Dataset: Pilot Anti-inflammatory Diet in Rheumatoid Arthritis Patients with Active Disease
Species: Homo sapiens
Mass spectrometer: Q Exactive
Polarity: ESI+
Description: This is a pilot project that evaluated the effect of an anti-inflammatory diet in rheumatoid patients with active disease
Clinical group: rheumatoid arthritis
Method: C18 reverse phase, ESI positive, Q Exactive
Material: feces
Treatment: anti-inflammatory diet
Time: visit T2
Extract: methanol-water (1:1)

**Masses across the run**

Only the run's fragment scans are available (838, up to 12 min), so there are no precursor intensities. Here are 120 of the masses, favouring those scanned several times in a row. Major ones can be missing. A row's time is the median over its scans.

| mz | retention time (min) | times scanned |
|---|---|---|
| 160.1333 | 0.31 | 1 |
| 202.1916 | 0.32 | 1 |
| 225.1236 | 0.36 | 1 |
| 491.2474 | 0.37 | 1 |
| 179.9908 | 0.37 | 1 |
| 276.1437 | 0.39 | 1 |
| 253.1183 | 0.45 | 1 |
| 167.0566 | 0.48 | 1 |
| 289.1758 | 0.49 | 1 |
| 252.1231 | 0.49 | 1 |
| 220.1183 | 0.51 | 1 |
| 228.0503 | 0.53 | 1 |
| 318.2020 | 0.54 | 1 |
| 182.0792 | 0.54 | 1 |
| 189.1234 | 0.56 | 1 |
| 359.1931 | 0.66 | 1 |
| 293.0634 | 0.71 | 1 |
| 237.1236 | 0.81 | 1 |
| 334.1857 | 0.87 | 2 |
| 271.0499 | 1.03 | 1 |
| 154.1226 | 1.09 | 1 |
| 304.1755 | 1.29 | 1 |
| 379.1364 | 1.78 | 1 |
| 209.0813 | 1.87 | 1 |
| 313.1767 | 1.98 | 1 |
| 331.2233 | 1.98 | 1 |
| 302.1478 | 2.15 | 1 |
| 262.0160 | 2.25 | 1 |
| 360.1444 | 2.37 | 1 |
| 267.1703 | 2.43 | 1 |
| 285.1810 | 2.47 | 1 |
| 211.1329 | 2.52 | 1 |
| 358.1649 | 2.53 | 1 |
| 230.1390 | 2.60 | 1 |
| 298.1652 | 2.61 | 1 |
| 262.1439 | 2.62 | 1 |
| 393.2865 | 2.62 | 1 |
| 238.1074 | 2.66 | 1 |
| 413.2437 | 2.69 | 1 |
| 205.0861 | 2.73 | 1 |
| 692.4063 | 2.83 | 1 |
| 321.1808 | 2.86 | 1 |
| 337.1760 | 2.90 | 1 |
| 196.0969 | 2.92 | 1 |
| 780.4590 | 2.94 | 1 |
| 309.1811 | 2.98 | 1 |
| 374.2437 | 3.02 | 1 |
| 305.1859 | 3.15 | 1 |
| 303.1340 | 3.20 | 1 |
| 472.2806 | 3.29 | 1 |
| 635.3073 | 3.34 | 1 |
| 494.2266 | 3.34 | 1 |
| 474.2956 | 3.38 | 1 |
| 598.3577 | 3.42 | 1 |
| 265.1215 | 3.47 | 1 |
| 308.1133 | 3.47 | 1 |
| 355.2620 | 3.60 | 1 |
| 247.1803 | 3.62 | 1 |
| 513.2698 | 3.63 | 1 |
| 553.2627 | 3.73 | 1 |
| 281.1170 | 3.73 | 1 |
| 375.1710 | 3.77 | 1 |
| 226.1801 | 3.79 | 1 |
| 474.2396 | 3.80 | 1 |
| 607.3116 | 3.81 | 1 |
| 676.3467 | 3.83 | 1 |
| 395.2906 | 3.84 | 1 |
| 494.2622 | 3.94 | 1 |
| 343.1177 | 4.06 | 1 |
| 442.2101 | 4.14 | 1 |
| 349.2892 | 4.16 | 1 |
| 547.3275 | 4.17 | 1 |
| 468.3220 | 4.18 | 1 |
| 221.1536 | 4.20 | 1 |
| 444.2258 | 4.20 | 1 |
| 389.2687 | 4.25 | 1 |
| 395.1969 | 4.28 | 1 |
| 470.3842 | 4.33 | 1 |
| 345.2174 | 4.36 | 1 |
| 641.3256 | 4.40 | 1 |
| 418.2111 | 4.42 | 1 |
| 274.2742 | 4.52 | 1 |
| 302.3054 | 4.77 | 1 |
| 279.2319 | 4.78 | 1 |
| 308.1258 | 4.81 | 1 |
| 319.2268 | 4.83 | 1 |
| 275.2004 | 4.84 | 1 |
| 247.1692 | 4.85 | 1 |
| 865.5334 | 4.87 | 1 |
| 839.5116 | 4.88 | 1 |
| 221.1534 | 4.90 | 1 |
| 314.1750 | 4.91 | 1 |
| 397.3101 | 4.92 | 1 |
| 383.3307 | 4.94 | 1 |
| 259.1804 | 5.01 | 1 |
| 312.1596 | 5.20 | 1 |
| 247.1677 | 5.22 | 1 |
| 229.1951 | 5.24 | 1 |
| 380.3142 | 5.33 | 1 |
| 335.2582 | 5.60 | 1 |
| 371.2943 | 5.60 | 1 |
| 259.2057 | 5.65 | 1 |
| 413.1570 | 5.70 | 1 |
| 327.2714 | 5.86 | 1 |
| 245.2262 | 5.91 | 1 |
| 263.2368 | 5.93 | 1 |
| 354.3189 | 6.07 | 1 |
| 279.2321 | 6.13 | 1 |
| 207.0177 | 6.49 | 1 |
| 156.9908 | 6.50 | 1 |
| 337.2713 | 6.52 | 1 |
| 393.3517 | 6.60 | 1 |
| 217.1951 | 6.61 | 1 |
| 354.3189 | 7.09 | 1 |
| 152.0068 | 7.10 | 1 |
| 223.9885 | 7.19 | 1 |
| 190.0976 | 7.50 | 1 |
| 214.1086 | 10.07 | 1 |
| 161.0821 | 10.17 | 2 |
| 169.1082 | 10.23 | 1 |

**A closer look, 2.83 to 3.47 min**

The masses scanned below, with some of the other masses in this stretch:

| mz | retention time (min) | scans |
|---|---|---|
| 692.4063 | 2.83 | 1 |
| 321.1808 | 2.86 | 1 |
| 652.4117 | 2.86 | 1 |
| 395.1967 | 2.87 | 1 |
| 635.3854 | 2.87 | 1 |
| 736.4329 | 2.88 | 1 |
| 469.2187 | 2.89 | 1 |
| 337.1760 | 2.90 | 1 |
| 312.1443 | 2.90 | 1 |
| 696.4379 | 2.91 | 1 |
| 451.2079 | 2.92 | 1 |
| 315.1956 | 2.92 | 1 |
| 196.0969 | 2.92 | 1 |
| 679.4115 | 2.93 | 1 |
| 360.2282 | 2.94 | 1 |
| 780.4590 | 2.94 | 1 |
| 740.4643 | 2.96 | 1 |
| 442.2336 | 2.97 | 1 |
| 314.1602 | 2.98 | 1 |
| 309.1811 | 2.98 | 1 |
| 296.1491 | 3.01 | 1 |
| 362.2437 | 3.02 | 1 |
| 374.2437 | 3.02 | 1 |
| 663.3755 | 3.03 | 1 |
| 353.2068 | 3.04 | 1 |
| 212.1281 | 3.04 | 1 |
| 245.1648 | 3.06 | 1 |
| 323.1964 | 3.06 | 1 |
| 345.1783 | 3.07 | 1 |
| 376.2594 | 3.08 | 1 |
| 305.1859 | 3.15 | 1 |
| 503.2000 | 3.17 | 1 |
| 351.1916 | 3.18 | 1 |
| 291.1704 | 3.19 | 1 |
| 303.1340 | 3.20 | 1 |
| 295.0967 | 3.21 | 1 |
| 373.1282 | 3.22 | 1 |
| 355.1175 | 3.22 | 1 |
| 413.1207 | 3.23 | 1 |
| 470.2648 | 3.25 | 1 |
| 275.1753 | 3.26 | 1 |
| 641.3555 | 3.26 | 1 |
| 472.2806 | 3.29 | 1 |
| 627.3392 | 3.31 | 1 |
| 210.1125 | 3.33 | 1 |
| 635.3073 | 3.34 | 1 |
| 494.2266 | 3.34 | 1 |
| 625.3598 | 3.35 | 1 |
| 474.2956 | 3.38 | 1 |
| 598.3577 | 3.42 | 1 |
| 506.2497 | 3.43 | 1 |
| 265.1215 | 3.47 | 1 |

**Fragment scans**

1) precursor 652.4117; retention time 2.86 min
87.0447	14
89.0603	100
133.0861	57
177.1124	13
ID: Level 3: C28H58O15 | [M+NH4]+ | HO-PEG14-OH or isomer | O(CCOCCOCCOCCOCCOCCO)CCOCCOCCOCCOCCOCCOCCOCCO.
Annotated peaks:
m/z 87.0447 C4H7O2+
m/z 89.0603 C4H9O2+
m/z 133.0861 C6H13O3+
m/z 177.1124 C8H17O4+

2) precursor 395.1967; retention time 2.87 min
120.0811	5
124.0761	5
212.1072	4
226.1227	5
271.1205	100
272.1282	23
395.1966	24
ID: Ion formula probably C23H27N2O4+. Confidence 0.81.
Annotated peaks:
m/z 120.0811 C8H10N+
m/z 124.0761 C7H10NO+
m/z 212.1072 C14H14NO+
m/z 226.1227 C15H16NO+
m/z 271.1205 C16H17NO3+•
m/z 272.1282 C16H18NO3+
m/z 395.1966 C23H27N2O4+ precursor

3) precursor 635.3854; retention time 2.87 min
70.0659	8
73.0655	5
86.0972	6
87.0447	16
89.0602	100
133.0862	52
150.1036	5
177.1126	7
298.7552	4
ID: Elutes with scan 1, and the two masses fit one molecule, C28H58O15, as [M+NH4]+ there and [M+H]+ here. [M+H]+ of C28H58O15, probably HO-PEG14-OH, OCCOCCOCCOCCOCCOCCOCCOCCOCCOCCOCCOCCOCCOCCO. Confidence 0.82.
Annotated peaks:
m/z 73.0655 C4H9O+
m/z 87.0447 C4H7O2+
m/z 89.0602 C4H9O2+ from *CCOCCO
m/z 133.0862 C6H13O3+ from *CCOCCOCCO
m/z 177.1126 C8H17O4+ from *CCOCCOCCOCCO
Structure candidates for C28H58O15 [M+H]+, most likely first:
HO-PEG14-OH, OCCOCCOCCOCCOCCOCCOCCOCCOCCOCCOCCOCCOCCOCCO: 0.82
other: 0.18

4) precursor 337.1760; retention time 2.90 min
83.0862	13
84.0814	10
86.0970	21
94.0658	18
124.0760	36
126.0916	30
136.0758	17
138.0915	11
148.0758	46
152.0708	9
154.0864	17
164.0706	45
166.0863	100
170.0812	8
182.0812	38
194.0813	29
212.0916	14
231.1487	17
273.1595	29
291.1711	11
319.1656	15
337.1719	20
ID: Level 4: C17H24N2O5 | [M+H]+.
Annotated peaks:
m/z 83.0862 C6H11+
m/z 84.0814 C5H10N+
m/z 86.0970 C5H12N+
m/z 94.0658 C6H8N+
m/z 124.0760 C7H10NO+
m/z 126.0916 C7H12NO+
m/z 136.0758 C8H10NO+
m/z 138.0915 C8H12NO+
m/z 148.0758 C9H10NO+
m/z 152.0708 C8H10NO2+
m/z 154.0864 C8H12NO2+
m/z 164.0706 C9H10NO2+
m/z 166.0863 C9H12NO2+
m/z 170.0812 C8H12NO3+
m/z 182.0812 C9H12NO3+
m/z 194.0813 C10H12NO3+
m/z 212.0916 C10H14NO4+
m/z 273.1595 C16H21N2O2+ loss of CH2O2 + H2O
m/z 291.1711 C16H23N2O3+ loss of CH2O2
m/z 319.1656 C17H23N2O4+ loss of H2O

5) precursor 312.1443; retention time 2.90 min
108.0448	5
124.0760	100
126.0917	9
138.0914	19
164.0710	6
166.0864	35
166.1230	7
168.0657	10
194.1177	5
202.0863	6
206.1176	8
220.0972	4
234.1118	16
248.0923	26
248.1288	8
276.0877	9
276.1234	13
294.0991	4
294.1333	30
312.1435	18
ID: Ion formula C15H22NO6+; adduct and structure open. Confidence 0.99.
Annotated peaks:
m/z 108.0448 C6H6NO+
m/z 124.0760 C7H10NO+
m/z 126.0917 C7H12NO+
m/z 138.0914 C8H12NO+
m/z 164.0710 C9H10NO2+
m/z 166.0864 C9H12NO2+
m/z 166.1230 C10H16NO+
m/z 168.0657 C8H10NO3+
m/z 194.1177 C11H16NO2+
m/z 202.0863 C12H12NO2+
m/z 206.1176 C12H16NO2+
m/z 220.0972 C12H14NO3+ loss of C3H8O3
m/z 248.0923 C13H14NO4+
m/z 248.1288 C14H18NO3+ loss of CH2O2 + H2O
m/z 276.1234 C15H18NO4+ loss of 2 H2O
m/z 294.1333 C15H20NO5+ loss of H2O
m/z 312.1435 C15H22NO6+ precursor

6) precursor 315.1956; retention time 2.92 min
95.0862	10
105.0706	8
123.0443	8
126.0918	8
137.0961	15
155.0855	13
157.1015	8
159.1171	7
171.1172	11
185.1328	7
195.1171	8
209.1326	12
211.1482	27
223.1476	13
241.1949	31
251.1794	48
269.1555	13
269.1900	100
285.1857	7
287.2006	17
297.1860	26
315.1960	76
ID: Ion formula C20H27O3+; adduct and structure open. Confidence 1.00.
Annotated peaks:
m/z 95.0862 C7H11+
m/z 105.0706 C8H9+
m/z 123.0443 C7H7O2+
m/z 137.0961 C9H13O+
m/z 155.0855 C12H11+
m/z 157.1015 C12H13+
m/z 159.1171 C12H15+
m/z 171.1172 C13H15+
m/z 185.1328 C14H17+
m/z 195.1171 C15H15+
m/z 209.1326 C16H17+
m/z 211.1482 C16H19+
m/z 241.1949 C18H25+ loss of C2H2O3
m/z 251.1794 C19H23+ loss of CH2O2 + H2O
m/z 269.1900 C19H25O+ loss of CH2O2
m/z 285.1857 C19H25O2+ loss of CH2O
m/z 287.2006 C19H27O2+ loss of CO
m/z 297.1860 C20H25O2+ loss of H2O
m/z 315.1960 C20H27O3+ precursor

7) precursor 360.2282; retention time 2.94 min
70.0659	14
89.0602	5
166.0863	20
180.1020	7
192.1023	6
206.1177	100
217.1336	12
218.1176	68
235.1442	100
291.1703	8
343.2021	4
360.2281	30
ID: Ion formula probably C20H30N3O3+. Confidence 0.73.
Annotated peaks:
m/z 70.0659 C4H8N+
m/z 166.0863 C9H12NO2+
m/z 180.1020 C10H14NO2+
m/z 192.1023 C11H14NO2+
m/z 206.1177 C12H16NO2+
m/z 217.1336 C13H17N2O+
m/z 218.1176 C13H16NO2+
m/z 235.1442 C13H19N2O2+
m/z 291.1703 C16H23N2O3+ loss of C4H7N
m/z 343.2021 C20H27N2O3+ loss of NH3
m/z 360.2281 C20H30N3O3+ precursor

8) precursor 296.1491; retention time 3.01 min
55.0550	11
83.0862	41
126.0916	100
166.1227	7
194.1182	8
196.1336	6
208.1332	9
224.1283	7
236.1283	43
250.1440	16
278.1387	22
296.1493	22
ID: Ion formula C15H22NO5+; adduct and structure open. Confidence 0.97.
Annotated peaks:
m/z 55.0550 C4H7+
m/z 83.0862 C6H11+
m/z 126.0916 C7H12NO+
m/z 166.1227 C10H16NO+
m/z 194.1182 C11H16NO2+
m/z 196.1336 C11H18NO2+
m/z 208.1332 C12H18NO2+ loss of C3H4O3
m/z 224.1283 C12H18NO3+ loss of C3H4O2
m/z 236.1283 C13H18NO3+ loss of C2H4O2
m/z 250.1440 C14H20NO3+ loss of CH2O2
m/z 278.1387 C15H20NO4+ loss of H2O
m/z 296.1493 C15H22NO5+ precursor

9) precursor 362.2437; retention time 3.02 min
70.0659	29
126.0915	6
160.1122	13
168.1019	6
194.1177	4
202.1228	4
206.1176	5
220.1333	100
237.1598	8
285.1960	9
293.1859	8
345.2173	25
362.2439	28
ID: Formula only (level 4): C20H31N3O3, [M+H]+.
Annotated peaks:
m/z 70.0659 C4H8N+
m/z 126.0915 C7H12NO+
m/z 160.1122 C11H14N+
m/z 168.1019 C9H14NO2+
m/z 194.1177 C11H16NO2+
m/z 202.1228 C13H16NO+
m/z 206.1176 C12H16NO2+
m/z 220.1333 C13H18NO2+
m/z 237.1598 C13H21N2O2+
m/z 285.1960 C18H25N2O+ loss of C2H7NO2
m/z 293.1859 C16H25N2O3+ loss of C4H7N
m/z 345.2173 C20H29N2O3+ loss of NH3
m/z 362.2439 C20H32N3O3+ precursor

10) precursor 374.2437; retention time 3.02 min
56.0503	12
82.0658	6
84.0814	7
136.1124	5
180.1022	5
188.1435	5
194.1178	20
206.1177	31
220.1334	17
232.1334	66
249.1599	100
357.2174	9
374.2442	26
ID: C21H32N3O3+; most likely C21H31N3O3 as [M+H]+. No structure assigned. Confidence 0.85.
Annotated peaks:
m/z 56.0503 C3H6N+
m/z 82.0658 C5H8N+
m/z 84.0814 C5H10N+
m/z 136.1124 C9H14N+
m/z 180.1022 C10H14NO2+
m/z 188.1435 C13H18N+
m/z 194.1178 C11H16NO2+
m/z 206.1177 C12H16NO2+
m/z 220.1334 C13H18NO2+
m/z 232.1334 C14H18NO2+
m/z 249.1599 C14H21N2O2+
m/z 357.2174 C21H29N2O3+ loss of NH3
m/z 374.2442 C21H32N3O3+ precursor

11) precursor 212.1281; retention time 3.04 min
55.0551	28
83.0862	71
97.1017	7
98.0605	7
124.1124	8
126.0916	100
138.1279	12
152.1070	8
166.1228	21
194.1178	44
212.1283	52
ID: Ion formula C11H18NO3+; adduct and structure open. Confidence 1.00.
Annotated peaks:
m/z 55.0551 C4H7+
m/z 83.0862 C6H11+
m/z 97.1017 C7H13+
m/z 98.0605 C5H8NO+
m/z 124.1124 C8H14N+ loss of C3H4O3
m/z 126.0916 C7H12NO+ loss of C4H6O2
m/z 138.1279 C9H16N+ loss of C2H2O3
m/z 152.1070 C9H14NO+ loss of C2H4O2
m/z 166.1228 C10H16NO+ loss of CH2O2
m/z 194.1178 C11H16NO2+ loss of H2O
m/z 212.1283 C11H18NO3+ precursor

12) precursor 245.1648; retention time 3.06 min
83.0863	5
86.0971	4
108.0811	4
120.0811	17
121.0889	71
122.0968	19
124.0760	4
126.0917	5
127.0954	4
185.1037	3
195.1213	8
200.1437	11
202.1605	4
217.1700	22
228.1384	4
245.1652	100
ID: Ion formula probably C15H21N2O+. Confidence 0.82.
Annotated peaks:
m/z 83.0863 C6H11+
m/z 86.0971 C5H12N+
m/z 108.0811 C7H10N+
m/z 120.0811 C8H10N+
m/z 121.0889 C8H11N+•
m/z 122.0968 C8H12N+
m/z 124.0760 C7H10NO+
m/z 126.0917 C7H12NO+
m/z 200.1437 C14H18N+ loss of CH3NO
m/z 202.1605 C14H20N+ loss of HNCO
m/z 217.1700 C14H21N2+ loss of CO
m/z 228.1384 C15H18NO+ loss of NH3
m/z 245.1652 C15H21N2O+ precursor

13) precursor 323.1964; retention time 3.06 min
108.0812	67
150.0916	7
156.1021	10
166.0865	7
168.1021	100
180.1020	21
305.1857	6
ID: Ion formula probably C17H27N2O4+. Confidence 0.64.
Annotated peaks:
m/z 108.0812 C7H10N+
m/z 150.0916 C9H12NO+
m/z 156.1021 C8H14NO2+
m/z 166.0865 C9H12NO2+
m/z 168.1021 C9H14NO2+
m/z 180.1020 C10H14NO2+
m/z 305.1857 C17H25N2O3+ loss of H2O

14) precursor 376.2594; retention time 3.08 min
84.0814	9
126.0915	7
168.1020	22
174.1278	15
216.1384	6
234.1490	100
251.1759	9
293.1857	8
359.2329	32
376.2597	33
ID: C21H34N3O3+; most likely C21H33N3O3 as [M+H]+. No structure assigned. Confidence 0.94.
Annotated peaks:
m/z 84.0814 C5H10N+
m/z 126.0915 C7H12NO+
m/z 168.1020 C9H14NO2+
m/z 174.1278 C12H16N+
m/z 216.1384 C14H18NO+
m/z 234.1490 C14H20NO2+
m/z 251.1759 C14H23N2O2+
m/z 293.1857 C16H25N2O3+ loss of C5H9N
m/z 359.2329 C21H31N2O3+ loss of NH3
m/z 376.2597 C21H34N3O3+ precursor

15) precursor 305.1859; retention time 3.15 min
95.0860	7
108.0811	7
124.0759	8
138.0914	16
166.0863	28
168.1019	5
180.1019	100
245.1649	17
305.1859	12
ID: Ion formula C17H25N2O3+; adduct and structure open. Confidence 0.98.
Annotated peaks:
m/z 95.0860 C7H11+
m/z 108.0811 C7H10N+
m/z 124.0759 C7H10NO+
m/z 138.0914 C8H12NO+
m/z 166.0863 C9H12NO2+
m/z 168.1019 C9H14NO2+
m/z 180.1019 C10H14NO2+
m/z 245.1649 C15H21N2O+ loss of C2H4O2
m/z 305.1859 C17H25N2O3+ precursor

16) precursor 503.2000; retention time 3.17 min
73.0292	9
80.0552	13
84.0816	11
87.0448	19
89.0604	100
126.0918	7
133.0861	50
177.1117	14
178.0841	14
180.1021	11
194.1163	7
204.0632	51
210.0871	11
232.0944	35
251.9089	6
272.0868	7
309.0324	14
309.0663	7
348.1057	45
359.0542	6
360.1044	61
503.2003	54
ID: Fragments with one fitting formula: 133.0861 C6H13O3+, 126.0918 C7H12NO+, 89.0604 C4H9O2+, 87.0448 C4H7O2+, 73.0292 C3H5O2+. Possible markers: 133.0861 (polyethylene glycol unit), 89.0604 (polyethylene glycol unit). No formula scored well. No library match.

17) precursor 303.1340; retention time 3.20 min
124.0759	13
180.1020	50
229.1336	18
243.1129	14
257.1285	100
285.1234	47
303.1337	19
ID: C16H19N2O4+; most likely C16H18N2O4 as [M+H]+. No structure assigned. Confidence 0.93.
Annotated peaks:
m/z 124.0759 C7H10NO+
m/z 180.1020 C10H14NO2+
m/z 229.1336 C14H17N2O+ loss of C2H2O3
m/z 243.1129 C14H15N2O2+ loss of C2H4O2
m/z 257.1285 C15H17N2O2+ loss of CH2O2
m/z 285.1234 C16H17N2O3+ loss of H2O
m/z 303.1337 C16H19N2O4+ precursor
Structure candidates for C16H18N2O4 [M+H]+, most likely first:
C=CC1=C(C)C(=CC2=C(C)C(CCC(=O)O)C(=O)N2)NC1=O: 0.17
other: 0.83

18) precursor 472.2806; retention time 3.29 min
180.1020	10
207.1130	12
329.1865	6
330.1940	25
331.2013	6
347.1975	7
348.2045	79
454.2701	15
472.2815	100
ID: Ion formula probably C26H38N3O5+. Another ion of the same compound would help confirm this. Confidence 0.50.
Annotated peaks:
m/z 180.1020 C10H14NO2+
m/z 207.1130 C11H15N2O2+
m/z 329.1865 C19H25N2O3+
m/z 330.1940 C19H26N2O3+•
m/z 331.2013 C19H27N2O3+
m/z 347.1975 C19H27N2O4+
m/z 348.2045 C19H28N2O4+•
m/z 454.2701 C26H36N3O4+ loss of H2O
m/z 472.2815 C26H38N3O5+ precursor

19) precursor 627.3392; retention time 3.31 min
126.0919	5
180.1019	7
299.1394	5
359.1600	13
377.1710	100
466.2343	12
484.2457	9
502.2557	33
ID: Ion formula probably C33H47N4O8+. Confidence 0.63.
Annotated peaks:
m/z 126.0919 C7H12NO+
m/z 180.1019 C10H14NO2+
m/z 299.1394 C17H19N2O3+
m/z 359.1600 C19H23N2O5+
m/z 377.1710 C19H25N2O6+
m/z 466.2343 C26H32N3O5+
m/z 484.2457 C26H34N3O6+
m/z 502.2557 C26H36N3O7+

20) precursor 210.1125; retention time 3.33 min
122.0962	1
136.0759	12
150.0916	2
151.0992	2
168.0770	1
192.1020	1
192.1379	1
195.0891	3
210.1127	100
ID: C11H16NO3+; most likely C11H15NO3 as [M+H]+. No structure assigned. Confidence 0.82.
Annotated peaks:
m/z 122.0962 C8H12N+ loss of C3H4O3
m/z 136.0759 C8H10NO+ loss of C3H6O2
m/z 150.0916 C9H12NO+ loss of C2H4O2
m/z 151.0992 C9H13NO+•
m/z 192.1020 C11H14NO2+ loss of H2O
m/z 195.0891 C10H13NO3+•
m/z 210.1127 C11H16NO3+ precursor

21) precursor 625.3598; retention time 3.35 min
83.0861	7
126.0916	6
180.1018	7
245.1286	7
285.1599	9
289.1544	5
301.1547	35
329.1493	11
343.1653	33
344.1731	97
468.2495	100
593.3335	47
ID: C34H49N4O7+; most likely C34H48N4O7 as [M+H]+. No structure assigned. Confidence 0.98.
Annotated peaks:
m/z 83.0861 C6H11+
m/z 126.0916 C7H12NO+
m/z 180.1018 C10H14NO2+
m/z 245.1286 C14H17N2O2+
m/z 285.1599 C17H21N2O2+
m/z 289.1544 C16H21N2O3+
m/z 301.1547 C17H21N2O3+
m/z 329.1493 C18H21N2O4+
m/z 343.1653 C19H23N2O4+
m/z 344.1731 C19H24N2O4+•
m/z 468.2495 C26H34N3O5+
m/z 593.3335 C33H45N4O6+ loss of CH4O

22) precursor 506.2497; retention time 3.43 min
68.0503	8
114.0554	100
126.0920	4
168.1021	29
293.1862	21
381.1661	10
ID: Tentative formulas, best first: C25H36N3O8+, score 0.75. If right, neutral C25H35N3O8, [M+H]+. If C25H36N3O8+: fragments: 381.1661 C18H25N2O7+, 293.1862 C16H25N2O3+, 168.1021 C9H14NO2+, 126.0920 C7H12NO+, 114.0554 C5H8NO2+, 68.0503 C4H6N+. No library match.

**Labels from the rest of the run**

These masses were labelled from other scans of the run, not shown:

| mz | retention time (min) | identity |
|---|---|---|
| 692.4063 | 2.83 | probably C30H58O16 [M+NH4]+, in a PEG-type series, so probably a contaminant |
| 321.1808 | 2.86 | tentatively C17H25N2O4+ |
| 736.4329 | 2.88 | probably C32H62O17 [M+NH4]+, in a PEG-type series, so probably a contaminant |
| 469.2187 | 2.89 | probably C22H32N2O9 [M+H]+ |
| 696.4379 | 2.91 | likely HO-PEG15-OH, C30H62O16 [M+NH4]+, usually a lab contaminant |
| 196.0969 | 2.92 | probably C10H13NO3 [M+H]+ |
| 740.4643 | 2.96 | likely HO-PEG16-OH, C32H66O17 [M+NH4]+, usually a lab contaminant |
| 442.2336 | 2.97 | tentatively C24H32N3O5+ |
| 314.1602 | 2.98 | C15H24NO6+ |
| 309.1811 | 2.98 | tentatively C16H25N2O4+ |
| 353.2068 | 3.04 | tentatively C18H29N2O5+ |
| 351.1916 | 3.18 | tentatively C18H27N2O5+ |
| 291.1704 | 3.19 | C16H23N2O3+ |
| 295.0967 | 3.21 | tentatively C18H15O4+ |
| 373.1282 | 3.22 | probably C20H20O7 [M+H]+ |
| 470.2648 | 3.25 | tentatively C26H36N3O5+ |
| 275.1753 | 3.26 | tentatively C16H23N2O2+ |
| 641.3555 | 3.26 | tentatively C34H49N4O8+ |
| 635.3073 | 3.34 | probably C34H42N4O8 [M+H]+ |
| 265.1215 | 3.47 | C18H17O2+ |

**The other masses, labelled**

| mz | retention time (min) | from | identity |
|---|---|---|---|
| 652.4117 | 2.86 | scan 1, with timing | probably [M+NH4]+ of the molecule that gives 635.3854 (likely HO-PEG14-OH), usually a lab contaminant |
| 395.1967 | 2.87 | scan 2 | tentatively C23H27N2O4+ |
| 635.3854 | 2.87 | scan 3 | likely HO-PEG14-OH, C28H58O15 [M+H]+, usually a lab contaminant |
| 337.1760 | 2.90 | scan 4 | probably C17H24N2O5 [M+H]+ |
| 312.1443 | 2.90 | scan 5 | C15H22NO6+ |
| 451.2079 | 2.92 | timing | probably [M+H-H2O]+ of the molecule that gives 469.2187 (C22H32N2O9) |
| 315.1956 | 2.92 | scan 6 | C20H27O3+ |
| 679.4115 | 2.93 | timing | probably [M+H]+ of the molecule that gives 696.4379 (likely HO-PEG15-OH), usually a lab contaminant |
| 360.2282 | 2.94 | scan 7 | tentatively C20H30N3O3+ |
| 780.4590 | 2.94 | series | probably an ethoxylated polymer, in a series with steps of C2H4O |
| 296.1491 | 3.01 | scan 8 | C15H22NO5+ |
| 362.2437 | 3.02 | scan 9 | probably C20H31N3O3 [M+H]+ |
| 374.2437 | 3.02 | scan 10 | probably C21H31N3O3 [M+H]+ |
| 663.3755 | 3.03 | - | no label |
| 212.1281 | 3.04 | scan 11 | C11H18NO3+ |
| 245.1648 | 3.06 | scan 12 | tentatively C15H21N2O+ |
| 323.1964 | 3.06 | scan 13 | tentatively C17H27N2O4+ |
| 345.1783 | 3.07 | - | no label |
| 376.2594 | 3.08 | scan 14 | probably C21H33N3O3 [M+H]+ |
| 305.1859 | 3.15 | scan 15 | C17H25N2O3+ |
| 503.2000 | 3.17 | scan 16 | no label |
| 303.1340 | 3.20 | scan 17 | probably C16H18N2O4 [M+H]+ |
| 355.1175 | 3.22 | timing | probably [M+H-H2O]+ of the molecule that gives 373.1282 (C20H20O7) |
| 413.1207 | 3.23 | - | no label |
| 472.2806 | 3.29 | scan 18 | tentatively C26H38N3O5+ |
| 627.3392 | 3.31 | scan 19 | tentatively C33H47N4O8+ |
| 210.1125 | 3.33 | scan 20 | probably C11H15NO3 [M+H]+ |
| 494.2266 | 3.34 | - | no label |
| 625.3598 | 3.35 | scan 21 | probably C34H48N4O7 [M+H]+ |
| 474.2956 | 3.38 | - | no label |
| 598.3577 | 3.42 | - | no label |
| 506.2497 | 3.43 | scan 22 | no label |

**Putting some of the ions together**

- At 2.87 min, 2 masses probably come from one molecule, likely HO-PEG14-OH (C28H58O15), usually a lab contaminant: 635.3854 [M+H]+ and 652.4117 [M+NH4]+.
- At 2.89 min, 2 masses probably come from one molecule, C22H32N2O9: 469.2187 [M+H]+ and 451.2079 [M+H-H2O]+.
- At 2.91 min, 2 masses probably come from one molecule, likely HO-PEG15-OH (C30H62O16), usually a lab contaminant: 696.4379 [M+NH4]+ and 679.4115 [M+H]+.
- At 3.22 min, 2 masses probably come from one molecule, C20H20O7: 373.1282 [M+H]+ and 355.1175 [M+H-H2O]+.